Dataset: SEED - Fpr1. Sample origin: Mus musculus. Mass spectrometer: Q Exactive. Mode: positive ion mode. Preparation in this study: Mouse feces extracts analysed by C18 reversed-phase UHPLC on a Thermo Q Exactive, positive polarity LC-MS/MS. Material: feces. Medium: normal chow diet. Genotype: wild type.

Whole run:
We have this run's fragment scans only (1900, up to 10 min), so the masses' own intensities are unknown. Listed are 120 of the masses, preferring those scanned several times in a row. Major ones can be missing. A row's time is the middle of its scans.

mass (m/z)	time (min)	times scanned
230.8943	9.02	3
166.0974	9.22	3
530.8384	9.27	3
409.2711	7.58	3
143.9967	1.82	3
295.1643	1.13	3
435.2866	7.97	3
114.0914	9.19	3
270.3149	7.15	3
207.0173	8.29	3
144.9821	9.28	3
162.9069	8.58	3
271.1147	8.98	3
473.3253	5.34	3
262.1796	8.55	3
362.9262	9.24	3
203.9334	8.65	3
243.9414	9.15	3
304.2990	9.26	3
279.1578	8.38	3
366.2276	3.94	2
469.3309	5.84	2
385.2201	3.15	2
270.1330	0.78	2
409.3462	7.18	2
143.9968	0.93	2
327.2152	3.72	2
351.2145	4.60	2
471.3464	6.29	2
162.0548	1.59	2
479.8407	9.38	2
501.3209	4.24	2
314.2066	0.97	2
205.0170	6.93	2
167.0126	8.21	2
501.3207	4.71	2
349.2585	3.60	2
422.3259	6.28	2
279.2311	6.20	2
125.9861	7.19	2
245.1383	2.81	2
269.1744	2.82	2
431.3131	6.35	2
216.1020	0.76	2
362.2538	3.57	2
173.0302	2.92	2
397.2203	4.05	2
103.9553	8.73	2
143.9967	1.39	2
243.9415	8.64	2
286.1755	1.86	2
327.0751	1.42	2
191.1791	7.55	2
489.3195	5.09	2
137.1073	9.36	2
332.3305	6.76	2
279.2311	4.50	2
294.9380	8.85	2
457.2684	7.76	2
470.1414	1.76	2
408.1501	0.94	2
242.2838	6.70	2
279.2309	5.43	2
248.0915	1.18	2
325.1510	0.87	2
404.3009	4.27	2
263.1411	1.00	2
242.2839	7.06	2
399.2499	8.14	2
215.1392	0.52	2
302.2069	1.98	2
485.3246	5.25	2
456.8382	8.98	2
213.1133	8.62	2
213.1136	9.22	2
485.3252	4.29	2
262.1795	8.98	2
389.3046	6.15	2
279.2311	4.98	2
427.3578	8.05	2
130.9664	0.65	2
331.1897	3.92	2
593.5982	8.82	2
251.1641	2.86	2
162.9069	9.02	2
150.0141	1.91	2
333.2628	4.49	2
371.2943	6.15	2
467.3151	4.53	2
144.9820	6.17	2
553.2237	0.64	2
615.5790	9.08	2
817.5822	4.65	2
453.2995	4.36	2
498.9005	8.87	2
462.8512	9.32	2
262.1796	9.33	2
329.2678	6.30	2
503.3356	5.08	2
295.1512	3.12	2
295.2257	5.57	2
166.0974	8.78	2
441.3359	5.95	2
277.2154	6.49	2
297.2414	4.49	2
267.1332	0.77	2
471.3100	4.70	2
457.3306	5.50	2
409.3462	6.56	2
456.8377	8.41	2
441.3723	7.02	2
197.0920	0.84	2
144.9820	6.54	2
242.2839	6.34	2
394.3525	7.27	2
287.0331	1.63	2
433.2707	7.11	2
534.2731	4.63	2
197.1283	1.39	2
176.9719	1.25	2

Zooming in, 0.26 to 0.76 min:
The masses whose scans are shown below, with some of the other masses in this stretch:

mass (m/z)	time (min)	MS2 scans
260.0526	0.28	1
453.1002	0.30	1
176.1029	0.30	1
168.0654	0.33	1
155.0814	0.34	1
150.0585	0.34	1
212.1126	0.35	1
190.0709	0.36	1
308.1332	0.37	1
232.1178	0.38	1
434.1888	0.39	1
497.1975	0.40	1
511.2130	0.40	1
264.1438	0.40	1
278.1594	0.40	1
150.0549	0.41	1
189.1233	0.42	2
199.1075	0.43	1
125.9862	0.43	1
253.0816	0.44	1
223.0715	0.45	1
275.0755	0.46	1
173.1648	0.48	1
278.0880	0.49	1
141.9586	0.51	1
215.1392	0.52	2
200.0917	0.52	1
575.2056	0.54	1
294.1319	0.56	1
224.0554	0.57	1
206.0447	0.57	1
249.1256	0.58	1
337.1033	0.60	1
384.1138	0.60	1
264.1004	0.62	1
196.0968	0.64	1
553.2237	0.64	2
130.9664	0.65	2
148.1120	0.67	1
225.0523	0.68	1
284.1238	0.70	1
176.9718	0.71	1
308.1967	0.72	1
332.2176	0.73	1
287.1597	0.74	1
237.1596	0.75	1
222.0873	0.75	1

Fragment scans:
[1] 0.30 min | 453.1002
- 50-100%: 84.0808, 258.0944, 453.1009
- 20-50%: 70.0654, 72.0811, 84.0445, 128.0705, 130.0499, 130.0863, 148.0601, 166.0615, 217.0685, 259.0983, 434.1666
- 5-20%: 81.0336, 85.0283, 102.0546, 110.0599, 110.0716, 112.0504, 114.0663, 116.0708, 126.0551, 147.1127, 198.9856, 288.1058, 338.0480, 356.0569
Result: Low-mass fragments fit 147.1127 C6H15N2O2+, 130.0499 C5H8NO3+, 126.0551 C6H8NO2+, 116.0708 C5H10NO2+, 112.0504 C4H6N3O+, 102.0546 C4H8NO2+, 85.0283 C4H5O2+, 84.0808 C5H10N+, 84.0445 C4H6NO+, 81.0336 C5H5O+, 72.0811 C4H10N+, 70.0654 C4H8N+. Possible markers: 84.0808 (lysine or pipecolate immonium), 84.0445 (glutamate or glutamine fragment), 70.0654 (proline immonium). No formula scored well. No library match.

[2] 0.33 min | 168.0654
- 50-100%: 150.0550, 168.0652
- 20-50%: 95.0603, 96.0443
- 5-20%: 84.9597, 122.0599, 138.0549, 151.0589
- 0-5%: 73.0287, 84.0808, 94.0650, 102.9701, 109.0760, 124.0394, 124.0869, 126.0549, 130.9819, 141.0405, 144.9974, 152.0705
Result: The ion is C8H10NO3+. May be an in-source fragment.
Fragment ions:
- 168.0652 C8H10NO3+ (precursor)
- 150.0550 C8H8NO2+
- 138.0549 C7H8NO2+
- 122.0599 C7H8NO+
- 96.0443 C5H6NO+

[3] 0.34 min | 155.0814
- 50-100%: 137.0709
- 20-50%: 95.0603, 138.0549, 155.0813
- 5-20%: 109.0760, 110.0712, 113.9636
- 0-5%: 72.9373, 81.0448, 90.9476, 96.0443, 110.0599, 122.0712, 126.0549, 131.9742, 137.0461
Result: C7H11N2O2+; most likely C7H10N2O2 as [M+H]+. No structure assigned.
Fragment ions:
- 155.0813 C7H11N2O2+ (precursor)
- 138.0549 C7H8NO2+
- 137.0709 C7H9N2O+
- 126.0549 C6H8NO2+
- 110.0599 C6H8NO+
- 109.0760 C6H9N2+
- 95.0603 C5H7N2+
Ranked candidates for C7H10N2O2 [M+H]+:
- 3-(1-methylimidazol-4-yl)propanoic acid, Cn1cnc(CCC(=O)O)c1 0.13
- not listed 0.87

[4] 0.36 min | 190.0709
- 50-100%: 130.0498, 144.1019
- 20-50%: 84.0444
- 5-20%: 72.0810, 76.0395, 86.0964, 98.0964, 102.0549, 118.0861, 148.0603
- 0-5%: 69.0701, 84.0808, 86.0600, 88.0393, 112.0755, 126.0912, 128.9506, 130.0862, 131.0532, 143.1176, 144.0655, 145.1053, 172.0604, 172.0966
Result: Tentatively N-acetyl-dl-glutamic acid, CC(=O)NC(CCC(=O)O)C(=O)O or a related isomer (C7H11NO5, [M+H]+). Likely class: Carboxylic acids and derivatives.
Fragment ions:
- 148.0603 C5H10NO4+
- 130.0498 C5H8NO3+
- 118.0861 C5H12NO2+
- 102.0549 C4H8NO2+
- 88.0393 C3H6NO2+
- 84.0808 C5H10N+
- 84.0444 C4H6NO+
- 76.0395 C2H6NO2+
- 72.0810 C4H10N+
- 69.0701 C5H9+
Ranked candidates for C7H11NO5 [M+H]+:
- N-acetyl-dl-glutamic acid, CC(=O)NC(CCC(=O)O)C(=O)O 0.46
- not listed 0.54

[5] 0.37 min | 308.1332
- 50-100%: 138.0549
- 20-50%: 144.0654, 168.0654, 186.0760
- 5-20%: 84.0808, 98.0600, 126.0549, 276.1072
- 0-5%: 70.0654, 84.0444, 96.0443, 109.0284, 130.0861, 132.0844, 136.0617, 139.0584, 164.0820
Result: C12H22NO8+; most likely C12H21NO8 as [M+H]+. No structure assigned. Likely class: Organooxygen compounds.
Fragment ions:
- 276.1072 C11H18NO7+
- 186.0760 C8H12NO4+
- 168.0654 C8H10NO3+
- 144.0654 C6H10NO3+
- 138.0549 C7H8NO2+
- 126.0549 C6H8NO2+
- 98.0600 C5H8NO+
- 84.0808 C5H10N+
Ranked candidates for C12H21NO8 [M+H]+:
- COC1OC(CO)C(O)C(OC(C)C(=O)O)C1NC(C)=O 0.47
- not listed 0.53

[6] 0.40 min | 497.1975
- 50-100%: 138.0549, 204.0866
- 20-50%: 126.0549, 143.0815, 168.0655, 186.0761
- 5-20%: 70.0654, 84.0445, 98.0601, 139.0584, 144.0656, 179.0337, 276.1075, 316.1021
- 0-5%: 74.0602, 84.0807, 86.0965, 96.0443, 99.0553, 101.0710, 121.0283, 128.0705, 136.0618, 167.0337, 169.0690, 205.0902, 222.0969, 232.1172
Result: [M+H]+ of C19H32N2O13; probably (NAG)(NAM)-None, CC(=O)NC1C(OC2C(CO)OC(O)C(NC(C)=O)C2OC(C)C(=O)O)OC(CO)C(O)C1O or a near isomer. Likely class: Organooxygen compounds.
Fragment ions:
- 316.1021 C13H18NO8+
- 276.1075 C11H18NO7+
- 204.0866 C8H14NO5+
- 186.0761 C8H12NO4+
- 179.0337 C9H7O4+
- 168.0655 C8H10NO3+
- 144.0656 C6H10NO3+
- 143.0815 C6H11N2O2+
- 138.0549 C7H8NO2+
- 126.0549 C6H8NO2+
- 99.0553 C4H7N2O+
- 98.0601 C5H8NO+
- 96.0443 C5H6NO+
- 84.0807 C5H10N+
- 84.0445 C4H6NO+
- 70.0654 C4H8N+
Ranked candidates for C19H32N2O13 [M+H]+:
- (NAG)(NAM)-None, CC(=O)NC1C(OC2C(CO)OC(O)C(NC(C)=O)C2OC(C)C(=O)O)OC(CO)C(O)C1O 0.23
- beta-MurNAc-(1->4)-GlcpNAc, CC(=O)NC1C(O)OC(CO)C(OC2OC(CO)C(O)C(OC(C)C(=O)O)C2NC(C)=O)C1O 0.15
- not listed 0.62

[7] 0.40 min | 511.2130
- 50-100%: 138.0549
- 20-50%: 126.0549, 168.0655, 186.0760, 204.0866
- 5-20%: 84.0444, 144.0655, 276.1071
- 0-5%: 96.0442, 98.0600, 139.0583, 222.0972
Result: The ion is C20H35N2O13+. Likely class: Organooxygen compounds.
Fragment ions:
- 276.1071 C11H18NO7+
- 204.0866 C8H14NO5+
- 186.0760 C8H12NO4+
- 168.0655 C8H10NO3+
- 144.0655 C6H10NO3+
- 138.0549 C7H8NO2+
- 126.0549 C6H8NO2+
- 84.0444 C4H6NO+

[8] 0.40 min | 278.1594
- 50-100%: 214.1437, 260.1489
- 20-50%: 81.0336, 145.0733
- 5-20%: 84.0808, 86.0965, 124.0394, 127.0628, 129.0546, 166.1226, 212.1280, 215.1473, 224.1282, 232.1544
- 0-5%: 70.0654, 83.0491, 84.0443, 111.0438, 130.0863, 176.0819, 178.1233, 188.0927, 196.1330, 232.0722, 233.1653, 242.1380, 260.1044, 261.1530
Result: C12H24NO6+; most likely C12H23NO6 as [M+H]+. No structure assigned. Likely class: Carboxylic acids and derivatives.
Fragment ions:
- 260.1489 C12H22NO5+
- 232.1544 C11H22NO4+
- 224.1282 C12H18NO3+
- 214.1437 C11H20NO3+
- 212.1280 C11H18NO3+
- 196.1330 C11H18NO2+
- 166.1226 C10H16NO+
- 129.0546 C6H9O3+
- 124.0394 C6H6NO2+
- 86.0965 C5H12N+
- 84.0808 C5H10N+
- 81.0336 C5H5O+
- 70.0654 C4H8N+

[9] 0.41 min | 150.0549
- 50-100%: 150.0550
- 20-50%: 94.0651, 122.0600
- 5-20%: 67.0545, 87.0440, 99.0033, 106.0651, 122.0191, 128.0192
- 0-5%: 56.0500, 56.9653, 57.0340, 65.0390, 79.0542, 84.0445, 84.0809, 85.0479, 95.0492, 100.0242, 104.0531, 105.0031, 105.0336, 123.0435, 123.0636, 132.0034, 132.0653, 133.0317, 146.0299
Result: The ion is C8H8NO2+.
Fragment ions:
- 150.0550 C8H8NO2+ (precursor)
- 123.0435 C7H7O2+
- 122.0600 C7H8NO+
- 106.0651 C7H8N+
- 105.0336 C7H5O+
- 95.0492 C6H7O+
- 94.0651 C6H8N+
- 79.0542 C6H7+
- 67.0545 C5H7+
Ranked candidates for C8H9NO3 [M+H-H2O]+:
- Pyridoxal, Cc1ncc(CO)c(C=O)c1O 0.42
- not listed 0.58

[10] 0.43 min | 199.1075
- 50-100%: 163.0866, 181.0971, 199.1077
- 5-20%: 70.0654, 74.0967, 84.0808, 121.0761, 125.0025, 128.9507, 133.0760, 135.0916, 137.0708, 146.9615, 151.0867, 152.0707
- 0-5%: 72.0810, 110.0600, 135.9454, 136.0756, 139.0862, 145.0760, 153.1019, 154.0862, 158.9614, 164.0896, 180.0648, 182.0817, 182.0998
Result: C9H15N2O3+; most likely C9H14N2O3 as [M+H]+. No structure assigned.
Fragment ions:
- 199.1077 C9H15N2O3+ (precursor)
- 182.0817 C9H12NO3+
- 181.0971 C9H13N2O2+
- 163.0866 C9H11N2O+
- 154.0862 C8H12NO2+
- 152.0707 C8H10NO2+
- 151.0867 C8H11N2O+
- 145.0760 C9H9N2+
- 137.0708 C7H9N2O+
- 135.0916 C8H11N2+
- 133.0760 C8H9N2+
- 121.0761 C7H9N2+
- 84.0808 C5H10N+
- 74.0967 C4H12N+
- 72.0810 C4H10N+
- 70.0654 C4H8N+
Ranked candidates for C9H14N2O3 [M+H]+:
- 2-Methyl-3-(2',3',4'-trihydroxybutyl)pyrazine, Cc1nccnc1CC(O)C(O)CO 0.08
- 4-(6-methylpyrazin-2-yl)butane-1,2,3-triol, Cc1cncc(CC(O)C(O)CO)n1 0.04
- not listed 0.88

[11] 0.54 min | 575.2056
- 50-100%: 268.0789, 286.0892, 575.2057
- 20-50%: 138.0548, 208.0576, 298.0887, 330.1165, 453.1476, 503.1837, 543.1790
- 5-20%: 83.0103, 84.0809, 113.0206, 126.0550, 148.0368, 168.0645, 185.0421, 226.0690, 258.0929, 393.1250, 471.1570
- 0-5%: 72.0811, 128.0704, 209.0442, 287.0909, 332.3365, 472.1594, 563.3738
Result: C22H36N2NaO14+; most likely C22H36N2O14 as [M+Na]+. No structure assigned. Likely class: Organooxygen compounds. This ion alone may not settle the call.
Fragment ions:
- 575.2057 C22H36N2NaO14+ (precursor)
- 543.1790 C21H32N2NaO13+
- 503.1837 C19H32N2NaO12+
- 471.1570 C18H28N2NaO11+
- 453.1476 C18H26N2NaO10+
- 298.0887 C11H17NNaO7+
- 286.0892 C10H17NNaO7+
- 268.0789 C10H15NNaO6+
- 226.0690 C8H13NNaO5+
- 208.0576 C8H11NNaO4+
- 185.0421 C6H10NaO5+
- 168.0645 C8H10NO3+
- 148.0368 C6H7NNaO2+
- 138.0548 C7H8NO2+
- 126.0550 C6H8NO2+
- 113.0206 C3H6NaO3+
- 84.0809 C5H10N+
- 83.0103 C2H4NaO2+

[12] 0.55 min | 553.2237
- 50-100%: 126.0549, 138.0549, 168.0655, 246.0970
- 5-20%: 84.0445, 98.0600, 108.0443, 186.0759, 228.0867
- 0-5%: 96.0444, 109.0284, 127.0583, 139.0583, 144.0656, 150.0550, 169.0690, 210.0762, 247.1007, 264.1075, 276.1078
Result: The ion is C22H37N2O14+. Likely class: Organooxygen compounds.
Fragment ions:
- 264.1075 C10H18NO7+
- 246.0970 C10H16NO6+
- 228.0867 C10H14NO5+
- 186.0759 C8H12NO4+
- 168.0655 C8H10NO3+
- 138.0549 C7H8NO2+
- 126.0549 C6H8NO2+
- 109.0284 C6H5O2+
- 108.0443 C6H6NO+
- 98.0600 C5H8NO+
- 84.0445 C4H6NO+

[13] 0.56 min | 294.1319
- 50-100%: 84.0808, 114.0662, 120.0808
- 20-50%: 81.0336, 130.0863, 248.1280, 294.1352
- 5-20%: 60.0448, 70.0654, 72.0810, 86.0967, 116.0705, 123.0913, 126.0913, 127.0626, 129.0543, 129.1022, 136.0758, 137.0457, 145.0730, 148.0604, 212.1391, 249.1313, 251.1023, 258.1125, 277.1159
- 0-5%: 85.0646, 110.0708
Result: Ion formula probably C15H20NO5+. This scan alone may not settle the call.
Fragment ions:
- 294.1352 C15H20NO5+ (precursor)
- 258.1125 C15H16NO3+
- 248.1280 C14H18NO3+
- 148.0604 C5H10NO4+
- 136.0758 C8H10NO+
- 130.0863 C6H12NO2+
- 129.0543 C6H9O3+
- 126.0913 C7H12NO+
- 120.0808 C8H10N+
- 86.0967 C5H12N+
- 84.0808 C5H10N+
- 81.0336 C5H5O+
- 72.0810 C4H10N+
- 70.0654 C4H8N+
- 60.0448 C2H6NO+

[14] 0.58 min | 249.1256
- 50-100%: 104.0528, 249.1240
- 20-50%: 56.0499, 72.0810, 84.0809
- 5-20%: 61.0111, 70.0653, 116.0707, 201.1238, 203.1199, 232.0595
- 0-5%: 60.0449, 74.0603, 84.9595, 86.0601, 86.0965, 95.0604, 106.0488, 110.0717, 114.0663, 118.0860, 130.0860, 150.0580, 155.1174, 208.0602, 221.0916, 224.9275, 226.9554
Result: [M+H]+ of C10H20N2O3S. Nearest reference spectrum met-val, CSCCC(N)C(=O)NC(C(=O)O)C(C)C; the fit is partial, so an isomer is as likely. Belongs to Carboxylic acids and derivatives.
Fragment ions:
- 249.1240 C10H21N2O3S+ (precursor)
- 201.1238 C9H17N2O3+
- 155.1174 C8H15N2O+
- 118.0860 C5H12NO2+
- 116.0707 C5H10NO2+
- 104.0528 C4H10NS+
- 86.0965 C5H12N+
- 84.0809 C5H10N+
- 74.0603 C3H8NO+
- 72.0810 C4H10N+
- 70.0653 C4H8N+
- 61.0111 C2H5S+
- 56.0499 C3H6N+

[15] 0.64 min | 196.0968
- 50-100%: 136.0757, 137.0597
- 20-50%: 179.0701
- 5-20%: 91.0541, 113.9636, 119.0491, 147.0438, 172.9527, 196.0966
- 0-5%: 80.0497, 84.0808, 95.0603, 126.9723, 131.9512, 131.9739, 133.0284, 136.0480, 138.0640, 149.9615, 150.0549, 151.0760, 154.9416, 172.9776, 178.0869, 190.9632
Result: Level 3: C10H13NO3 | [M+H]+ | Tyrosine methyl ester or isomer | COC(=O)C(N)Cc1ccc(O)cc1. Compound class: Organic acids and derivatives > Carboxylic acids and derivatives.
Fragment ions:
- 196.0966 C10H14NO3+ (precursor)
- 179.0701 C10H11O3+
- 151.0760 C9H11O2+
- 147.0438 C9H7O2+
- 137.0597 C8H9O2+
- 136.0757 C8H10NO+
- 119.0491 C8H7O+
- 91.0541 C7H7+

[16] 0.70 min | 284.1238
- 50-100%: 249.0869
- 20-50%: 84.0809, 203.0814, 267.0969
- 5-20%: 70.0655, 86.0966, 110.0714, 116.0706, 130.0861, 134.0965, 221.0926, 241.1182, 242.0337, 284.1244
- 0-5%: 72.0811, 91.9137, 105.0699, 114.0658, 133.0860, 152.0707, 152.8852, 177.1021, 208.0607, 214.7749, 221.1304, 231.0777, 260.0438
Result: The ion is C12H18N3O5+.
Fragment ions:
- 284.1244 C12H18N3O5+ (precursor)
- 267.0969 C12H15N2O5+
- 249.0869 C12H13N2O4+
- 241.1182 C11H17N2O4+
- 221.0926 C11H13N2O3+
- 208.0607 C10H10NO4+
- 203.0814 C11H11N2O2+
- 134.0965 C9H12N+
- 130.0861 C6H12NO2+
- 116.0706 C5H10NO2+
- 114.0658 C4H8N3O+
- 110.0714 C5H8N3+
- 86.0966 C5H12N+
- 84.0809 C5H10N+
- 72.0811 C4H10N+
- 70.0655 C4H8N+

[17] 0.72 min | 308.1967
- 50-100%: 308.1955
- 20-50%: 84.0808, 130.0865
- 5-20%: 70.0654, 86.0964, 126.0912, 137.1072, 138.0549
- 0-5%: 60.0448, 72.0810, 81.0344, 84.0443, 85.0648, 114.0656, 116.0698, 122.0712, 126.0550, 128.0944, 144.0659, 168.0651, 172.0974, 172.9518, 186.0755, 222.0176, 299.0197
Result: The ion is C16H26N3O3+. Likely class: Carboxylic acids and derivatives.
Fragment ions:
- 308.1955 C16H26N3O3+ (precursor)
- 172.0974 C8H14NO3+
- 168.0651 C8H10NO3+
- 144.0659 C6H10NO3+
- 138.0549 C7H8NO2+
- 137.1072 C8H13N2+
- 130.0865 C6H12NO2+
- 126.0912 C7H12NO+
- 126.0550 C6H8NO2+
- 122.0712 C6H8N3+
- 116.0698 C5H10NO2+
- 114.0656 C4H8N3O+
- 86.0964 C5H12N+
- 85.0648 C5H9O+
- 84.0808 C5H10N+
- 84.0443 C4H6NO+
- 81.0344 C5H5O+
- 72.0810 C4H10N+
- 70.0654 C4H8N+
- 60.0448 C2H6NO+
Ranked candidates for C16H25N3O3 [M+H]+:
- CC(=O)NC(CCCCn1c(C)nc2c1CCCC2)C(=O)O (in silico) 0.09
- CC(=O)NC(CCCCn1ccnc1C1CCCC1)C(=O)O (in silico) 0.04
- not listed 0.87

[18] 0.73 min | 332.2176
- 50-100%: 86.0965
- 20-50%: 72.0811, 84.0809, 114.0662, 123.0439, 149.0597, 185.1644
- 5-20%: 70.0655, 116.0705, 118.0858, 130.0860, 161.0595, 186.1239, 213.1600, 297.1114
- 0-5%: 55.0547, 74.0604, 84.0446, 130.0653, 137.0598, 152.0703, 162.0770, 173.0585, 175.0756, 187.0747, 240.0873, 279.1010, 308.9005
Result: C15H30N3O5+; most likely C15H29N3O5 as [M+H]+. No structure assigned.
Fragment ions:
- 213.1600 C11H21N2O2+
- 186.1239 C8H16N3O2+
- 185.1644 C10H21N2O+
- 161.0595 C10H9O2+
- 149.0597 C9H9O2+
- 137.0598 C8H9O2+
- 130.0860 C6H12NO2+
- 123.0439 C7H7O2+
- 118.0858 C5H12NO2+
- 114.0662 C4H8N3O+
- 86.0965 C5H12N+
- 84.0809 C5H10N+
- 72.0811 C4H10N+
- 70.0655 C4H8N+

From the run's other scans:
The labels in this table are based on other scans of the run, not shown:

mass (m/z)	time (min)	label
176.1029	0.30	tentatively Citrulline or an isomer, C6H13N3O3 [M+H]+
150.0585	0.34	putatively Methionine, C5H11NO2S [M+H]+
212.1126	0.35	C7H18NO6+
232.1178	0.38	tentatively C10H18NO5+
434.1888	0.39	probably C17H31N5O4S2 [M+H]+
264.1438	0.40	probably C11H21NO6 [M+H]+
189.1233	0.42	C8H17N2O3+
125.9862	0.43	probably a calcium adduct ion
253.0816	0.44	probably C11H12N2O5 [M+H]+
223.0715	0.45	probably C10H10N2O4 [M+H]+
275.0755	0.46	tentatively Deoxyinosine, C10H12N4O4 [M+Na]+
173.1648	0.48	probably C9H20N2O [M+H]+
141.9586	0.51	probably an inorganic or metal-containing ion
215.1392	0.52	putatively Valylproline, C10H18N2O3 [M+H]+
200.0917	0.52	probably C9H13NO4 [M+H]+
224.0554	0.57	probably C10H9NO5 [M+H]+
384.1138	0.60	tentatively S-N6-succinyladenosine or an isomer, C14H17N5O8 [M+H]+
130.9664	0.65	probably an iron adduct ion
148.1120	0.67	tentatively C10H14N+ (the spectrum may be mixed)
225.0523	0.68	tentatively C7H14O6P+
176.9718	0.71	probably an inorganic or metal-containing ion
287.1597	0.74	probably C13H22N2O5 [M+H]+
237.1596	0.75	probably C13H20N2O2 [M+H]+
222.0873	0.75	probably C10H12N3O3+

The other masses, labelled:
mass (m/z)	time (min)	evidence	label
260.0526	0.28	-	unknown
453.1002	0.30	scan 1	unknown
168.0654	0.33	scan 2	C8H10NO3+
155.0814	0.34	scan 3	probably C7H10N2O2 [M+H]+
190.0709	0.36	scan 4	tentatively N-acetyl-dl-glutamic acid or an isomer, C7H11NO5 [M+H]+
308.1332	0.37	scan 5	probably C12H21NO8 [M+H]+
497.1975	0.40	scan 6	likely (NAG)(NAM)-None or an isomer, C19H32N2O13 [M+H]+
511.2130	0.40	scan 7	C20H35N2O13+
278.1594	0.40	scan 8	probably C12H23NO6 [M+H]+
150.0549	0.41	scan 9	C8H8NO2+
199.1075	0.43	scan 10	probably C9H14N2O3 [M+H]+
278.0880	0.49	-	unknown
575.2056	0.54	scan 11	probably C22H36N2O14 [M+Na]+
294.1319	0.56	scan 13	tentatively C15H20NO5+
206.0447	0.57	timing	probably [M+H-H2O]+ of the molecule that gives 224.0554 (C10H9NO5)
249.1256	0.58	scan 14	tentatively met-val or an isomer, C10H20N2O3S [M+H]+
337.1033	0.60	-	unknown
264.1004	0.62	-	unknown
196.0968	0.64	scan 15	tentatively Tyrosine methyl ester or an isomer, C10H13NO3 [M+H]+
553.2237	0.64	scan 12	C22H37N2O14+
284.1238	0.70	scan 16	C12H18N3O5+
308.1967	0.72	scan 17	C16H26N3O3+
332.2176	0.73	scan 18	probably C15H29N3O5 [M+H]+

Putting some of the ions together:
- At 0.57 min, 2 masses probably come from one molecule, C10H9NO5: 224.0554 [M+H]+ and 206.0447 [M+H-H2O]+.